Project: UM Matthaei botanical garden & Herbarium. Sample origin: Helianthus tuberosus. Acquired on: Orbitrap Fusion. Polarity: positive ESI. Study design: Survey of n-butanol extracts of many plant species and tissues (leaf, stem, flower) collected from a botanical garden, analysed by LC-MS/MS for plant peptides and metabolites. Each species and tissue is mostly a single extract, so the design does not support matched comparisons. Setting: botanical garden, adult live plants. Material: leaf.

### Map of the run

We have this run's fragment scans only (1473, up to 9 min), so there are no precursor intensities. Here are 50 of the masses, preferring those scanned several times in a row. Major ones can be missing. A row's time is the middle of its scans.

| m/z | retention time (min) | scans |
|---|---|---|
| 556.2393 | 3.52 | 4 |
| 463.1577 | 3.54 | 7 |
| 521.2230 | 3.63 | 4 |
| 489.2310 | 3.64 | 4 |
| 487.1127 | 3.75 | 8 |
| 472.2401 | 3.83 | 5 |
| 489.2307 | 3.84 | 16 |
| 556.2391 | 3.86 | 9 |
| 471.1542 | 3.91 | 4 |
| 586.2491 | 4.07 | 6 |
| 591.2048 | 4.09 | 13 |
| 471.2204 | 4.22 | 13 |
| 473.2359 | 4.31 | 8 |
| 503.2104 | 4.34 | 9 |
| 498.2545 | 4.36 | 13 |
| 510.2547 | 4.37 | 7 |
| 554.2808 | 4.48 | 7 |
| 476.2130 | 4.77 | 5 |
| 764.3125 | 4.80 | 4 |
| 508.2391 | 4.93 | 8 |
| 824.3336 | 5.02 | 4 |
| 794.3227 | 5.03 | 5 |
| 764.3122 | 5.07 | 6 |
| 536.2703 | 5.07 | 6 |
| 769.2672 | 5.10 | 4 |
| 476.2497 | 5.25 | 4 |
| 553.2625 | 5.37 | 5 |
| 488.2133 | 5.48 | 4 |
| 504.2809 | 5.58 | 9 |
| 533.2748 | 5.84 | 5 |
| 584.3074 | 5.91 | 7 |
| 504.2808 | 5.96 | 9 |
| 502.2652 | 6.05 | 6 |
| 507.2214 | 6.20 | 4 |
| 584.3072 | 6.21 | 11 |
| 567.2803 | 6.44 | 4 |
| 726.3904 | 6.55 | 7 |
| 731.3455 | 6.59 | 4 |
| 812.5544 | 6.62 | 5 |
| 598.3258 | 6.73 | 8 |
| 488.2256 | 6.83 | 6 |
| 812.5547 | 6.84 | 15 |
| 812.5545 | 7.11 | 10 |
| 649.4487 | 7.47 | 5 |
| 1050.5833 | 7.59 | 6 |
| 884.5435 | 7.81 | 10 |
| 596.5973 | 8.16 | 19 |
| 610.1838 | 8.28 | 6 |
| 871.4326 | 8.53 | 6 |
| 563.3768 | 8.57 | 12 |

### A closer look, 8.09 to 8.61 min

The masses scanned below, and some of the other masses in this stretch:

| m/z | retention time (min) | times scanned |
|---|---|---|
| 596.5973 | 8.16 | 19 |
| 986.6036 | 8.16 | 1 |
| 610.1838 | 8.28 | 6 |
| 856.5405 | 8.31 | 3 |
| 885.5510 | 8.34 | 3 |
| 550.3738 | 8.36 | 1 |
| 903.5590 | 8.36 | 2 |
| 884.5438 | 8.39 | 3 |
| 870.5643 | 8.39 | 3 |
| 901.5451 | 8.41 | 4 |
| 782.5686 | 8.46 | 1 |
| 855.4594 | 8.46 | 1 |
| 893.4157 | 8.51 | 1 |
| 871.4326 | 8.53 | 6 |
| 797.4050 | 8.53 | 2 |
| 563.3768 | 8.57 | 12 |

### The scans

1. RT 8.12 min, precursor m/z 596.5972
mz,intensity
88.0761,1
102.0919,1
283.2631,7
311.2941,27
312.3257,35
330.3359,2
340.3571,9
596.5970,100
The ion is C38H78NO3+. Class: Fatty Acyls.
Peak formulas, by exact mass:
596.5970 C38H78NO3+ precursor
340.3571 C22H46NO+
330.3359 C20H44NO2+
312.3257 C20H42NO+
311.2941 C20H39O2+
283.2631 C18H35O2+

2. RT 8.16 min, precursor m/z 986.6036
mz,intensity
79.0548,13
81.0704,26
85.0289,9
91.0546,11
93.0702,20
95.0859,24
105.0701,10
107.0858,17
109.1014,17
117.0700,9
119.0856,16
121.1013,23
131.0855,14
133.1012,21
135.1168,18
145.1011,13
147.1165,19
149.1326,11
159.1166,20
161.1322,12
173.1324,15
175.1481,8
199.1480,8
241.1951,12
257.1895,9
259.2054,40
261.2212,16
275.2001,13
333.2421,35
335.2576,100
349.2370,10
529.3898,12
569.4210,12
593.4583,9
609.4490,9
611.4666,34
Low-mass fragments fit 173.1324 C13H17+, 161.1322 C12H17+, 159.1166 C12H15+, 149.1326 C11H17+, 147.1165 C11H15+, 145.1011 C11H13+, 135.1168 C10H15+, 133.1012 C10H13+, 131.0855 C10H11+, 121.1013 C9H13+, 119.0856 C9H11+, 117.0700 C9H9+, 109.1014 C8H13+, 107.0858 C8H11+, 105.0701 C8H9+, 95.0859 C7H11+, 93.0702 C7H9+, 91.0546 C7H7+, 85.0289 C4H5O2+, 81.0704 C6H9+, 79.0548 C6H7+.

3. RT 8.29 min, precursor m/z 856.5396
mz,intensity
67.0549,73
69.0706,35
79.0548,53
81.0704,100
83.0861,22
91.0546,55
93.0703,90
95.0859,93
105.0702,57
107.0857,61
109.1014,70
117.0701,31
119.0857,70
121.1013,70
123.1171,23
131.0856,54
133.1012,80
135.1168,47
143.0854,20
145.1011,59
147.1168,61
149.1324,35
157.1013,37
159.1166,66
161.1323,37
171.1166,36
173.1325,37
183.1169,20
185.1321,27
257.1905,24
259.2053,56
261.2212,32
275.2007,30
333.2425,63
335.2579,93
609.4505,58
Low-mass fragments fit 173.1325 C13H17+, 171.1166 C13H15+, 161.1323 C12H17+, 159.1166 C12H15+, 157.1013 C12H13+, 149.1324 C11H17+, 147.1168 C11H15+, 145.1011 C11H13+, 143.0854 C11H11+, 135.1168 C10H15+, 133.1012 C10H13+, 131.0856 C10H11+, 123.1171 C9H15+, 121.1013 C9H13+, 119.0857 C9H11+, 117.0701 C9H9+, 109.1014 C8H13+, 107.0857 C8H11+, 105.0702 C8H9+, 95.0859 C7H11+, 93.0703 C7H9+, 91.0546 C7H7+, 83.0861 C6H11+, 81.0704 C6H9+, 79.0548 C6H7+, 69.0706 C5H9+, 67.0549 C5H7+.

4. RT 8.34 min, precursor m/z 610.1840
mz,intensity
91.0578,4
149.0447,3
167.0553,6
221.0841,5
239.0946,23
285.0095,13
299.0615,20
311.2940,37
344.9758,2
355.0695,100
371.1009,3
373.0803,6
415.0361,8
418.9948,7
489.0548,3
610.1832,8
Reads as siloxane background ion.

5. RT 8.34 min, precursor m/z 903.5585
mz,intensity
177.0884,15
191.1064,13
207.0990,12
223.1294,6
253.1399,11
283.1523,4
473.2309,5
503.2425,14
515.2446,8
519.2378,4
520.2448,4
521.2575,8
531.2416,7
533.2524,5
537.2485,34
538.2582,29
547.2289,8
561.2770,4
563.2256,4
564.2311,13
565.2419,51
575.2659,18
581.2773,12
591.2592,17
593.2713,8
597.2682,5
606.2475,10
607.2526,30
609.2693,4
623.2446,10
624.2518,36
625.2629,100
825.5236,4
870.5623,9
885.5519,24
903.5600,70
Best ion formula, uncertain: C55H75N4O7+.

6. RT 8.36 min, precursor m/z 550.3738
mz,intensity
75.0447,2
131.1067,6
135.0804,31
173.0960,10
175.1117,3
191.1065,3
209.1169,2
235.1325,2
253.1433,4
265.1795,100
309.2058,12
Tentatively CCCCOCCOCC(O)COc1ccc(C(C)(C)c2ccc(OCC(O)COCCCC)cc2)cc1 (C31H48O7, [M+NH4]+). Class: Benzene and substituted derivatives.
Peak formulas, by exact mass:
309.2058 C18H29O4+
265.1795 C16H25O3+
173.0960 C12H13O+
135.0804 C9H11O+
131.1067 C7H15O2+
Chance of each structure for C31H48O7 [M+NH4]+:
CCCCOCCOCC(O)COc1ccc(C(C)(C)c2ccc(OCC(O)COCCCC)cc2)cc1, p=0.65
CC(C)COCCOCC(O)COc1ccc(C(C)(C)c2ccc(OCC(O)COCC(C)C)cc2)cc1 (in silico), p=0.03
not listed, p=0.32

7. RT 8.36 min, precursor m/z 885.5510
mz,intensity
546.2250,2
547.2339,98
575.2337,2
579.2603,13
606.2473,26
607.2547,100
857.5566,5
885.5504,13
Tentatively Pheophytin-b, C=Cc1c(C)c2cc3nc(c4c5[nH]c(cc6nc(cc1[nH]2)C(C=O)=C6CC)c(C)c5C(=O)C4C(=O)OC)C(CCC(=O)OCC=C(C)CCCC(C)CCCC(C)CCCC(C)C)C3C or a related isomer (C55H72N4O6, [M+H]+). Class: Tetrapyrroles and derivatives.
Peak formulas, by exact mass:
885.5504 C55H73N4O6+ precursor
857.5566 C54H73N4O5+ (CO lost)
607.2547 C35H35N4O6+
606.2473 C35H34N4O6+•
579.2603 C34H35N4O5+
547.2339 C33H31N4O4+

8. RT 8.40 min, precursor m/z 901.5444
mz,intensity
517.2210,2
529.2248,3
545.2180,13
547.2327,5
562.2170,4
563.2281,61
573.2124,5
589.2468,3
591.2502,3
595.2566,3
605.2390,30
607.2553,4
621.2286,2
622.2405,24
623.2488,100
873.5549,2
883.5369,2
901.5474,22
Best ion formula, uncertain: C55H73N4O7+.
Peak formulas, by exact mass:
901.5474 C55H73N4O7+ precursor
623.2488 C35H35N4O7+
622.2405 C35H34N4O7+•
607.2553 C35H35N4O6+
605.2390 C35H33N4O6+
573.2124 C34H29N4O5+
563.2281 C33H31N4O5+
547.2327 C33H31N4O4+
545.2180 C33H29N4O4+
Chance of each structure for C55H72N4O7 [M+H]+:
C=CC1=C(C)C2=NC1=CC1=NC(=C(CC)C1=CO)C=c1[nH]c3c(c1C)C(=O)C(O)(C(=O)OC)C=3C1=NC(=C2)C(C)C1CCC(=O)OCC=C(C)CCCC(C)CCCC(C)CCCC(C)C, p=0.50
not listed, p=0.50

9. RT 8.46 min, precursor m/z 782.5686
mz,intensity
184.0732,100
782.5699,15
C44H81NO8P+; most likely C44H80NO8P as [M+H]+. No structure assigned. Class: Glycerophospholipids.
Peak formulas, by exact mass:
782.5699 C44H81NO8P+ precursor
184.0732 C5H15NO4P+

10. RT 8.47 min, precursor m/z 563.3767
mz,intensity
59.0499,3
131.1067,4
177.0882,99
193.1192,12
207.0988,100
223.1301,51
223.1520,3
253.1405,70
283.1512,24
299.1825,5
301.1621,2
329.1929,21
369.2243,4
Candidate ion formulas, none certain: C27H56NaO10+, score 0.24.

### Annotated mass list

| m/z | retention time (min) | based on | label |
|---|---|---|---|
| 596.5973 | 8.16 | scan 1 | C38H78NO3+ |
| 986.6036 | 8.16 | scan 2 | not assigned |
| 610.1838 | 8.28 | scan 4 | probably a siloxane background ion |
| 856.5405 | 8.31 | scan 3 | not assigned |
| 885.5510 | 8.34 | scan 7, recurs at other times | tentatively Pheophytin-b or an isomer, C55H72N4O6 [M+H]+ (perhaps background, or a peak's tail) |
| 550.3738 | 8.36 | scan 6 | tentatively CCCCOCCOCC(O)COc1ccc(C(C)(C)c2ccc(OCC(O)COCCCC)cc2)cc1, C31H48O7 [M+NH4]+, usually a lab contaminant |
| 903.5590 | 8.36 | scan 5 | tentatively C55H75N4O7+ |
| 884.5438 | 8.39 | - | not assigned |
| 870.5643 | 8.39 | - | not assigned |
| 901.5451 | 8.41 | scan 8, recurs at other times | tentatively C55H73N4O7+ (perhaps background, or a peak's tail) |
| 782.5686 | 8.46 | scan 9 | probably C44H80NO8P [M+H]+ |
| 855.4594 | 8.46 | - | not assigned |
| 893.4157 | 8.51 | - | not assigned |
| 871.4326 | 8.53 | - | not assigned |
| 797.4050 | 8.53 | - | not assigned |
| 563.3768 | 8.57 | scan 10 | not assigned |